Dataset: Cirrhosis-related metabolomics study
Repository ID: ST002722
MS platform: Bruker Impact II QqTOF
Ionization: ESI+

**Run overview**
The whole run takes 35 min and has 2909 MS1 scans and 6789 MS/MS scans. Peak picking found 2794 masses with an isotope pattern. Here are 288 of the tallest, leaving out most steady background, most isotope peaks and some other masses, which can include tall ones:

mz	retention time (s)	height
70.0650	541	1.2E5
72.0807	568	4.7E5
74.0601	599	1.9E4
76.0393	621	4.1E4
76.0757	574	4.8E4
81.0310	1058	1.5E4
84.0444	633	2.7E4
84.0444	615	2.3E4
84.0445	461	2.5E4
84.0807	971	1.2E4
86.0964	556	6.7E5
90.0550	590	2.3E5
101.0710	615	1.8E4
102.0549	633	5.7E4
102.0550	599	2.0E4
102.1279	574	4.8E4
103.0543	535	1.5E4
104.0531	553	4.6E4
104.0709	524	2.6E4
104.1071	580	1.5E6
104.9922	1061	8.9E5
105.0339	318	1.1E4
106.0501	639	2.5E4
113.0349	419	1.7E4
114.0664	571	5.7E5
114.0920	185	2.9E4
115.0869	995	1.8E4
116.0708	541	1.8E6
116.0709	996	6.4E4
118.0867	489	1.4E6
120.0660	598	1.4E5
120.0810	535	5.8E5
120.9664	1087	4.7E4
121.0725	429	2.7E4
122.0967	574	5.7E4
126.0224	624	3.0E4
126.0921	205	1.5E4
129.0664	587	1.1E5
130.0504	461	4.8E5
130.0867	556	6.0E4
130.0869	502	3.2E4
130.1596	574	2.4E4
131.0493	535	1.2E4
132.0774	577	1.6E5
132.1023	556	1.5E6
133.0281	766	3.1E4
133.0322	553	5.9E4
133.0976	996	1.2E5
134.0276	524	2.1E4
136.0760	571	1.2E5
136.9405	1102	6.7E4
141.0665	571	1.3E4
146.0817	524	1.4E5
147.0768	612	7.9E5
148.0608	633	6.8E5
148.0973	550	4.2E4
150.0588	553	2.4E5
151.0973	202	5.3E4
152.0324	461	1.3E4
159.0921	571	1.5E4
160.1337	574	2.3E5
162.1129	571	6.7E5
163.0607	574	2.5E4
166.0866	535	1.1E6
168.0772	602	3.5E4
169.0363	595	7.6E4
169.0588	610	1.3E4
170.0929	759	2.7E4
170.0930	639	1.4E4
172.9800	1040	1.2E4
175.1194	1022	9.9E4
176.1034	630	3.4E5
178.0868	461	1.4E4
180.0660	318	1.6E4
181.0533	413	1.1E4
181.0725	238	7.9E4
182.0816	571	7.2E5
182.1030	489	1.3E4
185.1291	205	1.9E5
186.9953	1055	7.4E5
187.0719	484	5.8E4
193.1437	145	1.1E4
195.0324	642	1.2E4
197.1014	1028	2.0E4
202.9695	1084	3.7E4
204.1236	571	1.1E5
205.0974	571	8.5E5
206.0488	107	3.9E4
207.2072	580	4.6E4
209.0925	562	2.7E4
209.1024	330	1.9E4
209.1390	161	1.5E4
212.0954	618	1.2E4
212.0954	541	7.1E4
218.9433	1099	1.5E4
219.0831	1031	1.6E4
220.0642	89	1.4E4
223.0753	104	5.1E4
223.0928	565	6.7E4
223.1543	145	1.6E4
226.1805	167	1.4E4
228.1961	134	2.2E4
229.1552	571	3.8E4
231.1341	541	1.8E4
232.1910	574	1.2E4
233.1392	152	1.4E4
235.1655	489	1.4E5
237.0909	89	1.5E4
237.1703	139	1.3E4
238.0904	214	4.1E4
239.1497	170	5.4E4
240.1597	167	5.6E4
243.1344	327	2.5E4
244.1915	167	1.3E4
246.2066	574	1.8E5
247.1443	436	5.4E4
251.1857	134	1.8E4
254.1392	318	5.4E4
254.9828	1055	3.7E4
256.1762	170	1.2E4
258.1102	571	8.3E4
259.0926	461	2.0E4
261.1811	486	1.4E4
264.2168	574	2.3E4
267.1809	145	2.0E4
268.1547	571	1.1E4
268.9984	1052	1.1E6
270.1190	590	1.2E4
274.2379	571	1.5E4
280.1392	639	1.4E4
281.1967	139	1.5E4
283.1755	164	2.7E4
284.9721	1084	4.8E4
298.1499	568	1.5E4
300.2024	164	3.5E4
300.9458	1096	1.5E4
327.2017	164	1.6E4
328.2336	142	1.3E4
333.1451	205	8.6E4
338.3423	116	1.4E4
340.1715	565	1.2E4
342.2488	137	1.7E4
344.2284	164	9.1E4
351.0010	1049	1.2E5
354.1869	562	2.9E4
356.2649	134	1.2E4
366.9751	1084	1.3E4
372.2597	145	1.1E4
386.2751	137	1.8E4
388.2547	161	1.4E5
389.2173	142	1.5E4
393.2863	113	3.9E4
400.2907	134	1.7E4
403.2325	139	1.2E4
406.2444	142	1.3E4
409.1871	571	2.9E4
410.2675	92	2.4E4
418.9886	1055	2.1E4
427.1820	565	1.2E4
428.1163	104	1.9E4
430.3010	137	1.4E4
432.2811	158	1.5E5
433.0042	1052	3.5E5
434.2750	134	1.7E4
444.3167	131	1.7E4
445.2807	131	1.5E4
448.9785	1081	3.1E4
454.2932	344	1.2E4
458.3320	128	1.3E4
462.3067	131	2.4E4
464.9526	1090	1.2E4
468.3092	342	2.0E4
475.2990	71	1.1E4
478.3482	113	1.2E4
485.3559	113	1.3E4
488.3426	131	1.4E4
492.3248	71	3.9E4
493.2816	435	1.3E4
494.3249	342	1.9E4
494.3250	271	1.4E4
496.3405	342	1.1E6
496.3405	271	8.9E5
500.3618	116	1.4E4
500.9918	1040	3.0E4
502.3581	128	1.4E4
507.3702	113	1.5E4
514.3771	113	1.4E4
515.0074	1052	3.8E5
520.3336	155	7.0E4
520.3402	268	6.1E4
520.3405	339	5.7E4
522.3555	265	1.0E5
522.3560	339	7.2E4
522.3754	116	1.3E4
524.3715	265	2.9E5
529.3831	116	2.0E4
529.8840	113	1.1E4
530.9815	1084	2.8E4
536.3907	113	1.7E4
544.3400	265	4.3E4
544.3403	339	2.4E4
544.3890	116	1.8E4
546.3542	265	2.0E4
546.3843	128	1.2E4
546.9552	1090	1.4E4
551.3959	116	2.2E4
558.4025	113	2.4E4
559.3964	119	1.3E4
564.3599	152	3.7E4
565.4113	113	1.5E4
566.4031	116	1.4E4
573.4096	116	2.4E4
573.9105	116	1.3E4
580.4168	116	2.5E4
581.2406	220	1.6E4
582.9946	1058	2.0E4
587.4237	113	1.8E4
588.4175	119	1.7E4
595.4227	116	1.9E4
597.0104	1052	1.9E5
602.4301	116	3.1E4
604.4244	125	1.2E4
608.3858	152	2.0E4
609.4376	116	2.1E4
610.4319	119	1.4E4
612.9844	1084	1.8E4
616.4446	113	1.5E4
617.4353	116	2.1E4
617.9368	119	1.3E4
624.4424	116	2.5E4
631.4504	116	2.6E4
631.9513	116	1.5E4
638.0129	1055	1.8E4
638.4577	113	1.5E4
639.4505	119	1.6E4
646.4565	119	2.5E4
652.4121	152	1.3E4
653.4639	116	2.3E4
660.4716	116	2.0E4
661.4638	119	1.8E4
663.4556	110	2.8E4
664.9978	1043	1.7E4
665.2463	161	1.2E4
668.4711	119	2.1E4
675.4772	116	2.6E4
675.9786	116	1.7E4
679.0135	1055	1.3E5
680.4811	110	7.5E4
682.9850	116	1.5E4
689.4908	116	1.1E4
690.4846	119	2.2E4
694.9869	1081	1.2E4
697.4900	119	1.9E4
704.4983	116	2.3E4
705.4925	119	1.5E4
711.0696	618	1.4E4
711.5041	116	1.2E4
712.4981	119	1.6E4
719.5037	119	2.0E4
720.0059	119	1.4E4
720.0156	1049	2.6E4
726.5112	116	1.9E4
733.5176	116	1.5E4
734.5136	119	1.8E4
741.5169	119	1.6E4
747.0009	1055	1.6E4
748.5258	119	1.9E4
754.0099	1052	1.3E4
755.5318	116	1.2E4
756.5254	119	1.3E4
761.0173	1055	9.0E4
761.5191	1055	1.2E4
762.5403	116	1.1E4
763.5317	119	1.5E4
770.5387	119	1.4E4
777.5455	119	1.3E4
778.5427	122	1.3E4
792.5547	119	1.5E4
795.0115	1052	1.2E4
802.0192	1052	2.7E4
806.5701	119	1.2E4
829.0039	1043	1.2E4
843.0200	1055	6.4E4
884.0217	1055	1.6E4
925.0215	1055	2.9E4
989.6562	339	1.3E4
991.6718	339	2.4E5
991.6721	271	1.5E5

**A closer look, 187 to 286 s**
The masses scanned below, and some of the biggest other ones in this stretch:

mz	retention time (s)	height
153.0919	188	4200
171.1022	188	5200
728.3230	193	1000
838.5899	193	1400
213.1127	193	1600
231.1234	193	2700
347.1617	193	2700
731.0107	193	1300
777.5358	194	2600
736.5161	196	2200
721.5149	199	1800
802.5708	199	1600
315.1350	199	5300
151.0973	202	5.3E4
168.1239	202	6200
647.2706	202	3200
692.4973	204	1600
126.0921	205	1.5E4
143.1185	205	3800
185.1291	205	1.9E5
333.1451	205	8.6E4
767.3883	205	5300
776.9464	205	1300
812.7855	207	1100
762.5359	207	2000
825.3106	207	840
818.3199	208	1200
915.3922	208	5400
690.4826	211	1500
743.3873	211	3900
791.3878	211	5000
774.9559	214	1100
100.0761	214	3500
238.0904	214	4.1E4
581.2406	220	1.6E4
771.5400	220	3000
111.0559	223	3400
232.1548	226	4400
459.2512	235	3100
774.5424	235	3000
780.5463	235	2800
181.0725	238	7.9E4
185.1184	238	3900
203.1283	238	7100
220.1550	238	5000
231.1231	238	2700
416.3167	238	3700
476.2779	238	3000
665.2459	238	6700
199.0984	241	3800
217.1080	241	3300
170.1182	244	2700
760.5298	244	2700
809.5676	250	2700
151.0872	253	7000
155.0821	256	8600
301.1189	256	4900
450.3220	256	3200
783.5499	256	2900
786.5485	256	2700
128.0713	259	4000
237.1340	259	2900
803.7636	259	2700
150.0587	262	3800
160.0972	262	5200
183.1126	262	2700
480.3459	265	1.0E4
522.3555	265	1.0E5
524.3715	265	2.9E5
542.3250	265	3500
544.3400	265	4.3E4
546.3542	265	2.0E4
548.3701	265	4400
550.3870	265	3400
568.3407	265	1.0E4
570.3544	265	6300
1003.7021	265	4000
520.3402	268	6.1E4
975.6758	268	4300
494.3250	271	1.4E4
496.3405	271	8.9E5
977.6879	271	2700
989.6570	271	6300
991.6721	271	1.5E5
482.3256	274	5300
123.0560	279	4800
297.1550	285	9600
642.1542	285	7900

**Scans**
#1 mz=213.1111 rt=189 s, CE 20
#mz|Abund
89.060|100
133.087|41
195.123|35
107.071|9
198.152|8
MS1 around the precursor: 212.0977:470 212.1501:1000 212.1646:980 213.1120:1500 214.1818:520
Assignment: Tentative composition C11H17O4+. Possibly formed in the source. Confidence 0.50.

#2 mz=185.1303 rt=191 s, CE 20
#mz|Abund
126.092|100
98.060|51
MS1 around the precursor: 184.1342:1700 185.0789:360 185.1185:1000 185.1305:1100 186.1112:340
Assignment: Fragment formulas: 126.092 C7H12NO+, 98.060 C5H8NO+. [M+H]+ of C9H16N2O2, probably N-[3-(2-oxopyrrolidin-1-yl)propyl]acetamide, CC(=O)NCCCN1CCCC1=O. Confidence 0.83. The spectrum may be mixed.
Ranked candidates for C9H16N2O2 [M+H]+: 0.83 N-[3-(2-oxopyrrolidin-1-yl)propyl]acetamide, CC(=O)NCCCN1CCCC1=O; 0.17 none of these

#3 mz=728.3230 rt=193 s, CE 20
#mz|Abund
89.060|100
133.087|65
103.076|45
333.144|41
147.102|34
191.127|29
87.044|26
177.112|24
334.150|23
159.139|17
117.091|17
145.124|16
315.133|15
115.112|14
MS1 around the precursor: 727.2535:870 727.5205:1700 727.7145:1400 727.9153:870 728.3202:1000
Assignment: Low-mass fragments fit 89.060 C4H9O2+, 87.044 C4H7O2+. Possible markers: 89.060 (polyethylene glycol unit). The spectrum may be mixed.

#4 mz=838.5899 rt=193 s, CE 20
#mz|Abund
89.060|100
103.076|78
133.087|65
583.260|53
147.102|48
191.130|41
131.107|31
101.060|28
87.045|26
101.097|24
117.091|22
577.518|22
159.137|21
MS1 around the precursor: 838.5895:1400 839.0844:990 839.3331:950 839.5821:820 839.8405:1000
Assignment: Low-mass fragments fit 89.060 C4H9O2+, 87.045 C4H7O2+. Possible markers: 89.060 (polyethylene glycol unit). The spectrum may be mixed.

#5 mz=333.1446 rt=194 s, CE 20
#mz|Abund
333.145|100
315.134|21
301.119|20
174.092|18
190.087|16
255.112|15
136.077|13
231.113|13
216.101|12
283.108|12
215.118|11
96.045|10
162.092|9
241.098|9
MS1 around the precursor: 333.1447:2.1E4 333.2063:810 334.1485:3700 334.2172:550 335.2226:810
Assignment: Tentative composition C17H21N2O5+. Confidence 0.78.

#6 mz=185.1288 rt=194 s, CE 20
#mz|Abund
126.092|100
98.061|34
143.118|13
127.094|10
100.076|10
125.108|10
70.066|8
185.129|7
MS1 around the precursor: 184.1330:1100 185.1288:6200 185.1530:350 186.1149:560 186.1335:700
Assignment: [M+H]+ of C9H16N2O2, probably N-[3-(2-oxopyrrolidin-1-yl)propyl]acetamide, CC(=O)NCCCN1CCCC1=O. Confidence 0.78. Class: Pyrrolidines.
Ranked candidates for C9H16N2O2 [M+H]+: 0.78 N-[3-(2-oxopyrrolidin-1-yl)propyl]acetamide, CC(=O)NCCCN1CCCC1=O; 0.22 none of these

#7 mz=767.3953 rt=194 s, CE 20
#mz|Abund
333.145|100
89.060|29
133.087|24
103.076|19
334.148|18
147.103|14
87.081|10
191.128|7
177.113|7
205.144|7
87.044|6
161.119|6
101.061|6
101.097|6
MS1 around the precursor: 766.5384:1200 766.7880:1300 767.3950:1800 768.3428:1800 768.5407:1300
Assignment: Low-mass fragments fit 89.060 C4H9O2+, 87.044 C4H7O2+. Possible markers: 89.060 (polyethylene glycol unit). The spectrum may be mixed.

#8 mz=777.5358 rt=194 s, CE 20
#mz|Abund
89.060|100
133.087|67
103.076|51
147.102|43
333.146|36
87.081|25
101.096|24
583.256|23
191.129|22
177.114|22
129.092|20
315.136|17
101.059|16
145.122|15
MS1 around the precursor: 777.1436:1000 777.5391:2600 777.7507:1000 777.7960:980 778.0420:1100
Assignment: Low-mass fragments fit 89.060 C4H9O2+. Possible markers: 89.060 (polyethylene glycol unit). The spectrum may be mixed.

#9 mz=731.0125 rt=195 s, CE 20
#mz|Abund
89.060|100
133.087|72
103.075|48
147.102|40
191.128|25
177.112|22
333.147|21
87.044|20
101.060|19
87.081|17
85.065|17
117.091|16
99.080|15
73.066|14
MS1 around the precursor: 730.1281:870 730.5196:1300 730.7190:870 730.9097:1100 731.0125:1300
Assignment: Low-mass fragments fit 89.060 C4H9O2+, 87.044 C4H7O2+. Possible markers: 89.060 (polyethylene glycol unit). The spectrum may be mixed.

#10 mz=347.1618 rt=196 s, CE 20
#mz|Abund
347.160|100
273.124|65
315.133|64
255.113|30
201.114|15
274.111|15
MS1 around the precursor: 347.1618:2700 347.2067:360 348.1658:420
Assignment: Tentative composition C18H23N2O5+. This spectrum alone may not be enough to confirm it. Confidence 0.53.

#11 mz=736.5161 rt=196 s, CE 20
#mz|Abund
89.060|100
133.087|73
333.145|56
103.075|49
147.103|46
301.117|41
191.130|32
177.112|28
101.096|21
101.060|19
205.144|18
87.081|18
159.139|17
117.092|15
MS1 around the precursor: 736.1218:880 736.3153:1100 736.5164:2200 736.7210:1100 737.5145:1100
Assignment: Formula candidates: C38H75NO10P+ 0.33; C38H74NO12+ 0.30; C39H75ClNO9+ 0.15. Low-mass fragments fit 89.060 C4H9O2+. Possible markers: 89.060 (polyethylene glycol unit). The spectrum may be mixed.

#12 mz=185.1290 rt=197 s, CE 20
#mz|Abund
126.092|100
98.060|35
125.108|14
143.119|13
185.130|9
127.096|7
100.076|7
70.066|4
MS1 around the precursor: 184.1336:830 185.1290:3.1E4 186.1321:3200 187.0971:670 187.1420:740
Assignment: [M+H]+ of C9H16N2O2, probably N-[3-(2-oxopyrrolidin-1-yl)propyl]acetamide, CC(=O)NCCCN1CCCC1=O. Confidence 0.78. Class: Pyrrolidines.
Ranked candidates for C9H16N2O2 [M+H]+: 0.78 N-[3-(2-oxopyrrolidin-1-yl)propyl]acetamide, CC(=O)NCCCN1CCCC1=O; 0.22 none of these

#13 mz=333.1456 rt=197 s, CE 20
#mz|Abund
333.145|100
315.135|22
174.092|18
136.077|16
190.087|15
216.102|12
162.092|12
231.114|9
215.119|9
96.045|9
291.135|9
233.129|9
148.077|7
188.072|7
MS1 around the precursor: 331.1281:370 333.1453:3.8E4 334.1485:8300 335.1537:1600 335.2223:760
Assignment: Tentative composition C17H21N2O5+. Confidence 0.88.

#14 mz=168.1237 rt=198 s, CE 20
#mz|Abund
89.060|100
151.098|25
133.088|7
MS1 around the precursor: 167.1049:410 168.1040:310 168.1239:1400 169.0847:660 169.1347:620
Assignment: Peaks explained: 151.098 C6H15O4+, 89.060 C4H9O2+. [M+NH4]+ of C6H14O4, probably Triethylene glycol, OCCOCCOCCO. Confidence 0.81. Class: Organooxygen compounds.
Ranked candidates for C6H14O4 [M+NH4]+: 0.81 Triethylene glycol, OCCOCCOCCO; 0.19 none of these

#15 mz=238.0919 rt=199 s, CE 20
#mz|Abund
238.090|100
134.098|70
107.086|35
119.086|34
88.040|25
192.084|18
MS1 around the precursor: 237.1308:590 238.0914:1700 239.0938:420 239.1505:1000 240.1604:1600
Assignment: Ion C12H16NO2S+, likely [M+H]+ of C12H15NO2S; structure open. Confidence 0.93. Class: Carboxylic acids and derivatives. A better scan would help confirm this.
Ranked candidates for C12H15NO2S [M+H]+: 0.28 2-(3,5-dimethylphenyl)-1,3-thiazolidine-4-carboxylic acid, Cc1cc(C)cc(C2NC(C(=O)O)CS2)c1; 0.24 2-(3,4-dimethylphenyl)-1,3-thiazolidine-4-carboxylic acid, Cc1ccc(C2NC(C(=O)O)CS2)cc1C; 0.03 2-(2,5-dimethylphenyl)-1,3-thiazolidine-4-carboxylic acid, Cc1ccc(C)c(C2NC(C(=O)O)CS2)c1; 0.45 none of these

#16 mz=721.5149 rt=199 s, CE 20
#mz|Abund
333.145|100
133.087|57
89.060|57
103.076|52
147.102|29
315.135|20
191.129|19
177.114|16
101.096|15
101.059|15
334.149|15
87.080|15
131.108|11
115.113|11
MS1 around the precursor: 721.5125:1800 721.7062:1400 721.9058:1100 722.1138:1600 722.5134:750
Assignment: Low-mass fragments fit 89.060 C4H9O2+. Possible markers: 89.060 (polyethylene glycol unit). The spectrum may be mixed.

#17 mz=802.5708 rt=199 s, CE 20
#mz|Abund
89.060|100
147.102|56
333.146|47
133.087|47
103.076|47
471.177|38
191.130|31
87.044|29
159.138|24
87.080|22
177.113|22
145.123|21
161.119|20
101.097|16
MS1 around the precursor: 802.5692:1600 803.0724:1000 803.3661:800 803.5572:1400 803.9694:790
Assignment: Low-mass fragments fit 89.060 C4H9O2+, 87.044 C4H7O2+. Possible markers: 89.060 (polyethylene glycol unit). The spectrum may be mixed.

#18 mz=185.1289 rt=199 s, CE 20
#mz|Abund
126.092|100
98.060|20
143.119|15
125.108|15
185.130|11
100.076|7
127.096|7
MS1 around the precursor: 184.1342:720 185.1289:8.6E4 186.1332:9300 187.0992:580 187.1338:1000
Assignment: Assigned ions: 126.092 C7H12NO+, 98.060 C5H8NO+. [M+H]+ of C9H16N2O2, probably N-[3-(2-oxopyrrolidin-1-yl)propyl]acetamide, CC(=O)NCCCN1CCCC1=O. Confidence 0.77. Class: Pyrrolidines.
Ranked candidates for C9H16N2O2 [M+H]+: 0.77 N-[3-(2-oxopyrrolidin-1-yl)propyl]acetamide, CC(=O)NCCCN1CCCC1=O; 0.23 none of these

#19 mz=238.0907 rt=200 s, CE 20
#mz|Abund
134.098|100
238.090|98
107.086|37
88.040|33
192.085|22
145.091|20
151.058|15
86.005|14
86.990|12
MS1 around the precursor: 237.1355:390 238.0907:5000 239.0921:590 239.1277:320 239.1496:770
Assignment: Tentatively 2-(3,4-dimethylphenyl)-1,3-thiazolidine-4-carboxylic acid, Cc1ccc(C2NC(C(=O)O)CS2)cc1C or a related isomer (C12H15NO2S, [M+H]+). Confidence 0.51. Class: Carboxylic acids and derivatives.

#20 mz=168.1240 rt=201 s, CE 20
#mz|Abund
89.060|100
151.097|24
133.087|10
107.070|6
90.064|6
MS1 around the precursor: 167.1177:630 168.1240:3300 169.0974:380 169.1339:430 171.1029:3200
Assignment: [M+NH4]+ of C6H14O4, probably Triethylene glycol, OCCOCCOCCO. Confidence 0.81. Class: Organooxygen compounds.
Ranked candidates for C6H14O4 [M+NH4]+: 0.81 Triethylene glycol, OCCOCCOCCO; 0.19 none of these

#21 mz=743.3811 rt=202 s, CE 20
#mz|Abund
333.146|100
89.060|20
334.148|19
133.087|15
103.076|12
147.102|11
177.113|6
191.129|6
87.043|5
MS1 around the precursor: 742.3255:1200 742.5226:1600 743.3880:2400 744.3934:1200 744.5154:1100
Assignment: Low-mass fragments fit 89.060 C4H9O2+, 87.043 C4H7O2+. Possible markers: 89.060 (polyethylene glycol unit). The spectrum may be mixed.

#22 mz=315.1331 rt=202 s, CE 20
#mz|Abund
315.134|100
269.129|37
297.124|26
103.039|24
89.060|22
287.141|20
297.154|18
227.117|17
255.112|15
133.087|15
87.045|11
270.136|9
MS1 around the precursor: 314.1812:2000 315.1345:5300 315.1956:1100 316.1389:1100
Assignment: Appears at about the same time as scan 10, whose fragments include this mass, so it may be a piece broken off in the ion source. From this scan alone: Assigned product ions: 297.124 C17H17N2O3+, 287.141 C16H19N2O3+, 269.129 C16H17N2O2+, 255.112 C15H15N2O2+, 227.117 C14H15N2O+, 103.039 C4H7O3+. Tentative composition C17H19N2O4+. Confidence 0.72.

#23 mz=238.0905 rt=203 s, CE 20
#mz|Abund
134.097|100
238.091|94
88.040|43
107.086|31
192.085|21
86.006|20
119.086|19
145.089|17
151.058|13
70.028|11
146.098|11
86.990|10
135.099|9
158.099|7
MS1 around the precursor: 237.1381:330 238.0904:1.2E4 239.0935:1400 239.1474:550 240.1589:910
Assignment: Tentatively 2-(3,4-dimethylphenyl)-1,3-thiazolidine-4-carboxylic acid, Cc1ccc(C2NC(C(=O)O)CS2)cc1C or a related isomer (C12H15NO2S, [M+H]+). Confidence 0.51. Class: Carboxylic acids and derivatives.

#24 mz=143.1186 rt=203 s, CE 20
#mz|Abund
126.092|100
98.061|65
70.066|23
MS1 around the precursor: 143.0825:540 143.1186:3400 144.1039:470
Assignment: Comes out with scan 6, which has this ion among its fragments, so it may be a piece formed before the scan. From this scan alone: [M+H]+ of C7H14N2O, probably 1-(3-aminopropyl)pyrrolidin-2-one, NCCCN1CCCC1=O. Confidence 0.77. Class: Pyrrolidines.
Ranked candidates for C7H14N2O [M+H]+: 0.77 1-(3-aminopropyl)pyrrolidin-2-one, NCCCN1CCCC1=O; 0.23 none of these

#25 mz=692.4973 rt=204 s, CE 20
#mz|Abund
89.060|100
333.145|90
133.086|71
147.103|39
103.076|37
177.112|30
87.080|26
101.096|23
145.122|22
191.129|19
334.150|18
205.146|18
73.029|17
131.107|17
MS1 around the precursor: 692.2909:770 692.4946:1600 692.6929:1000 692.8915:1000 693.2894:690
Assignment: Formula candidates: C36H70NO11+ 0.09. Low-mass fragments fit 89.060 C4H9O2+, 73.029 C3H5O2+. Possible markers: 89.060 (polyethylene glycol unit). The spectrum may be mixed.

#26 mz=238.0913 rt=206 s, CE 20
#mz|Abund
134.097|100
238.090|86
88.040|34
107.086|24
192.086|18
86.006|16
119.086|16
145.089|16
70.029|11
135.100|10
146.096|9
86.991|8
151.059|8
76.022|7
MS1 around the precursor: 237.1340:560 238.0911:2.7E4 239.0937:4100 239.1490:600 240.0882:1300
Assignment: Assigned ions: 192.086 C11H14NS+, 134.097 C9H12N+, 119.086 C9H11+, 107.086 C8H11+, 88.040 C3H6NO2+, 86.006 C3H4NS+. Tentatively 2-(3,4-dimethylphenyl)-1,3-thiazolidine-4-carboxylic acid, Cc1ccc(C2NC(C(=O)O)CS2)cc1C or a related isomer (C12H15NO2S, [M+H]+). Confidence 0.51. Class: Carboxylic acids and derivatives.

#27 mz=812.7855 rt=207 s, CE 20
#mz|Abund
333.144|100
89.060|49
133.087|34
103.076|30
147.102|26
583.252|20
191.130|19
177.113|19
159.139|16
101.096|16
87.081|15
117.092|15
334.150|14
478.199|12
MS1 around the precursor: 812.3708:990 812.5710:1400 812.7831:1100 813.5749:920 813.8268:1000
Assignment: Low-mass fragments fit 89.060 C4H9O2+. Possible markers: 89.060 (polyethylene glycol unit). The spectrum may be mixed.

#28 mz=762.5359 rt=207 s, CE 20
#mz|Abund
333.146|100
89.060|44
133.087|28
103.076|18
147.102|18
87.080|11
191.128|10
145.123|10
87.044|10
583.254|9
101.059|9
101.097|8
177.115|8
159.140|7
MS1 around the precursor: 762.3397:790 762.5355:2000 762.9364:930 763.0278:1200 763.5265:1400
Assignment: Low-mass fragments fit 89.060 C4H9O2+, 87.044 C4H7O2+. Possible markers: 89.060 (polyethylene glycol unit). The spectrum may be mixed.

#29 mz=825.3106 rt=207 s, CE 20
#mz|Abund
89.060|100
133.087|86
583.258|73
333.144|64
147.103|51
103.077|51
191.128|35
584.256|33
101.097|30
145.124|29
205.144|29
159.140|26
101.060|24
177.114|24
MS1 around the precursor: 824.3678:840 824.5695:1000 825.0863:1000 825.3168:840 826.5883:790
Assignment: Low-mass fragments fit 159.140 C9H19O2+, 89.060 C4H9O2+. Possible markers: 89.060 (polyethylene glycol unit). The spectrum may be mixed.

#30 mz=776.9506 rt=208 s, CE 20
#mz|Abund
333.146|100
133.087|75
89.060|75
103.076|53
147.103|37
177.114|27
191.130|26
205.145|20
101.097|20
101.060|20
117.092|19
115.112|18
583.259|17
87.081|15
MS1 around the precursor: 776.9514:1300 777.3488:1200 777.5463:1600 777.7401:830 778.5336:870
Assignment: Low-mass fragments fit 89.060 C4H9O2+. Possible markers: 89.060 (polyethylene glycol unit). The spectrum may be mixed.

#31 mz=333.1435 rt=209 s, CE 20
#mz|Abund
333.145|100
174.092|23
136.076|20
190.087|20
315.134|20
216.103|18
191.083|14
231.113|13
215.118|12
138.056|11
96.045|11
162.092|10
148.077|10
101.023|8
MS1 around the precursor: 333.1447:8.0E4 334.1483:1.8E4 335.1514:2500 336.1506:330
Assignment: Tentative composition C17H21N2O5+. A better scan would help confirm this. Confidence 0.86.

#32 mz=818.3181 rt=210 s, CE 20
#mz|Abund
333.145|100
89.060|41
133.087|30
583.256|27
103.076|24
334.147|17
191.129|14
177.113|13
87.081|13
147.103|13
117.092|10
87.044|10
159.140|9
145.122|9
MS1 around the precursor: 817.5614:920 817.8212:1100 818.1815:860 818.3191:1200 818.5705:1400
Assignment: Low-mass fragments fit 159.140 C9H19O2+, 89.060 C4H9O2+, 87.044 C4H7O2+. Possible markers: 89.060 (polyethylene glycol unit). The spectrum may be mixed.

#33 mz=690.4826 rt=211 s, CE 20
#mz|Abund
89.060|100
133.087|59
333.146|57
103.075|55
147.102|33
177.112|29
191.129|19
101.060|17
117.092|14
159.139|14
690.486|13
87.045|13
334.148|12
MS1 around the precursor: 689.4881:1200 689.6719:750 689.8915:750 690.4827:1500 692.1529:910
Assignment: Formula candidates: C36H68NO11+ 0.12. Low-mass fragments fit 89.060 C4H9O2+, 87.045 C4H7O2+. Possible markers: 89.060 (polyethylene glycol unit). The spectrum may be mixed.

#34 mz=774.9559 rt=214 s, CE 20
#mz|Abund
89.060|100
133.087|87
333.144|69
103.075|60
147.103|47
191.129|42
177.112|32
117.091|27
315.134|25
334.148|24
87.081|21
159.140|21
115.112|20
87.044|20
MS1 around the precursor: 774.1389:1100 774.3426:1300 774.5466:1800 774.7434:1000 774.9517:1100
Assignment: Low-mass fragments fit 89.060 C4H9O2+, 87.044 C4H7O2+. Possible markers: 89.060 (polyethylene glycol unit). The spectrum may be mixed.

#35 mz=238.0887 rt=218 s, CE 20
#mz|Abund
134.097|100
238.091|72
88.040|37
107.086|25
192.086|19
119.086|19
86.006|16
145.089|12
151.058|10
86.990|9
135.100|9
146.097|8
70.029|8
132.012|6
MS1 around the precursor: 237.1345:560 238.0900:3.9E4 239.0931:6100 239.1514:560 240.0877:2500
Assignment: Tentatively 2-(3,4-dimethylphenyl)-1,3-thiazolidine-4-carboxylic acid, Cc1ccc(C2NC(C(=O)O)CS2)cc1C or a related isomer (C12H15NO2S, [M+H]+). Confidence 0.51. Class: Carboxylic acids and derivatives.

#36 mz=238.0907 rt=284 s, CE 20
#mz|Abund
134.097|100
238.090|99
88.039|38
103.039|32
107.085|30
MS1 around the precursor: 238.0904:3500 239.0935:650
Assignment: Tentative composition C12H16NO2S+. This spectrum alone may not be enough to confirm it. Confidence 0.54.
Ranked candidates for C12H15NO2S [M+H]+: 0.14 2-(3,5-dimethylphenyl)-1,3-thiazolidine-4-carboxylic acid, Cc1cc(C)cc(C2NC(C(=O)O)CS2)c1; 0.12 2-(3,4-dimethylphenyl)-1,3-thiazolidine-4-carboxylic acid, Cc1ccc(C2NC(C(=O)O)CS2)cc1C; 0.74 none of these

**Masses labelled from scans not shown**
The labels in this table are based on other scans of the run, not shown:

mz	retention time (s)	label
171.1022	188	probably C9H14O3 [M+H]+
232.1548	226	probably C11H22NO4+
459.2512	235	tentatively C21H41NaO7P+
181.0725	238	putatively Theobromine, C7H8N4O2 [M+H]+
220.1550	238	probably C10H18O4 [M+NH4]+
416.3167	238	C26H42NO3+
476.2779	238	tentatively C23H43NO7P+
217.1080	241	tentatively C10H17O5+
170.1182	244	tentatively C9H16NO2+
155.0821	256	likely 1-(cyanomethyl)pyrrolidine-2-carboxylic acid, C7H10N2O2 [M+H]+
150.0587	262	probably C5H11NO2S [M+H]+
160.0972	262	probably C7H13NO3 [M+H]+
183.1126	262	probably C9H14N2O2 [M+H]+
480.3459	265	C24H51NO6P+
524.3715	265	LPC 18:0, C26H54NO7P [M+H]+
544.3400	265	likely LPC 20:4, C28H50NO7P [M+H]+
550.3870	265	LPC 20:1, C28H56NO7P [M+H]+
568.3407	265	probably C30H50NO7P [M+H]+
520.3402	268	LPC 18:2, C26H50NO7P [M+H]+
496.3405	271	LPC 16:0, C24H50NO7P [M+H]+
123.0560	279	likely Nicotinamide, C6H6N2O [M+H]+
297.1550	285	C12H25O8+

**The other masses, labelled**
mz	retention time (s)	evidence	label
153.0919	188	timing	probably [M+H-H2O]+ of the molecule that gives 171.1022 (C9H14O3)
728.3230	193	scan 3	unknown
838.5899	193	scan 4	unknown
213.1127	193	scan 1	tentatively C11H17O4+
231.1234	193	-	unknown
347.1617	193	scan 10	tentatively C18H23N2O5+
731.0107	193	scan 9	unknown
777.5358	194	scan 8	unknown
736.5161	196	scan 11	unknown
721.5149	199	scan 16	unknown
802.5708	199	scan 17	unknown
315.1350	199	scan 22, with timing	C17H19N2O4+, probably an in-source fragment of the molecule that gives 347.1617 (tentatively C18H23N2O5+)
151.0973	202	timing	probably [M+H]+ of the molecule that gives 168.1239 (likely Triethylene glycol), usually a lab contaminant
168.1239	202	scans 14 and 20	likely Triethylene glycol, C6H14O4 [M+NH4]+, usually a lab contaminant
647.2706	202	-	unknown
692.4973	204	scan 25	unknown
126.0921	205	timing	probably [M+H-NH3]+ of the molecule that gives 143.1185 (likely 1-(3-aminopropyl)pyrrolidin-2-one)
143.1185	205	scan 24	likely 1-(3-aminopropyl)pyrrolidin-2-one, C7H14N2O [M+H]+
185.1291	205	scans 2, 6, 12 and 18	likely N-[3-(2-oxopyrrolidin-1-yl)propyl]acetamide, C9H16N2O2 [M+H]+ (the spectrum may be mixed)
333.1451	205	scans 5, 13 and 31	tentatively C17H21N2O5+
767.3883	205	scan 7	unknown
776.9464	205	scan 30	unknown
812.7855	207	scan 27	unknown
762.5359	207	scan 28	unknown
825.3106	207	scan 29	unknown
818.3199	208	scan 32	unknown
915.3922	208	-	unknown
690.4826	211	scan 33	unknown
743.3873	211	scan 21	unknown
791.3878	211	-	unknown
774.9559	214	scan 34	unknown
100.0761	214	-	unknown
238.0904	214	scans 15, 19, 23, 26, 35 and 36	tentatively 2-(3,4-dimethylphenyl)-1,3-thiazolidine-4-carboxylic acid or an isomer, C12H15NO2S [M+H]+
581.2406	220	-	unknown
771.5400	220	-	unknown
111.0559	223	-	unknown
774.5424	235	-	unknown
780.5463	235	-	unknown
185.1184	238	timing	probably [M+H-H2O]+ of the molecule that gives 220.1550 (C10H18O4)
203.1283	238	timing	probably [M+H]+ of the molecule that gives 220.1550 (C10H18O4)
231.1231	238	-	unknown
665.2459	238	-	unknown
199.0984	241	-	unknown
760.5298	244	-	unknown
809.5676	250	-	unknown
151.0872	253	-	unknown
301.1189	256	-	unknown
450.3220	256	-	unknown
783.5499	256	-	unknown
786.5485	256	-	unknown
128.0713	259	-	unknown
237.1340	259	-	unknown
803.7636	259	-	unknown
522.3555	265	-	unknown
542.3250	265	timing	probably [M+Na]+ of the molecule that gives 520.3402 (LPC 18:2)
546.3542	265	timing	probably [M+Na]+ of the molecule that gives 524.3715 (LPC 18:0)
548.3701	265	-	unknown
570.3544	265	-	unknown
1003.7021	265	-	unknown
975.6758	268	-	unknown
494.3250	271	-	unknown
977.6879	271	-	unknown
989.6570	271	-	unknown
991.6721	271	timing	probably [2M+H]+ of the molecule that gives 496.3405 (LPC 16:0)
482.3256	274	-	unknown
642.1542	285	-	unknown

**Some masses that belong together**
- At 188 s, 2 masses probably come from one molecule, C9H14O3: 171.1022 [M+H]+ and 153.0919 [M+H-H2O]+.
- At 202 s, 2 masses probably come from one molecule, likely Triethylene glycol (C6H14O4), usually a lab contaminant: 168.1239 [M+NH4]+ and 151.0973 [M+H]+.
- At 205 s, 2 masses probably come from one molecule, likely 1-(3-aminopropyl)pyrrolidin-2-one (C7H14N2O): 143.1185 [M+H]+ and 126.0921 [M+H-NH3]+.
- At 238 s, 3 masses probably come from one molecule, C10H18O4: 220.1550 [M+NH4]+, 203.1283 [M+H]+ and 185.1184 [M+H-H2O]+.
- At 265 s, 2 masses probably come from one molecule, LPC 18:0 (C26H54NO7P): 524.3715 [M+H]+ and 546.3542 [M+Na]+.
- At 268 s, 2 masses probably come from one molecule, LPC 18:2 (C26H50NO7P): 520.3402 [M+H]+ and 542.3250 [M+Na]+.
- At 271 s, 2 masses probably come from one molecule, LPC 16:0 (C24H50NO7P): 496.3405 [M+H]+ and 991.6721 [2M+H]+.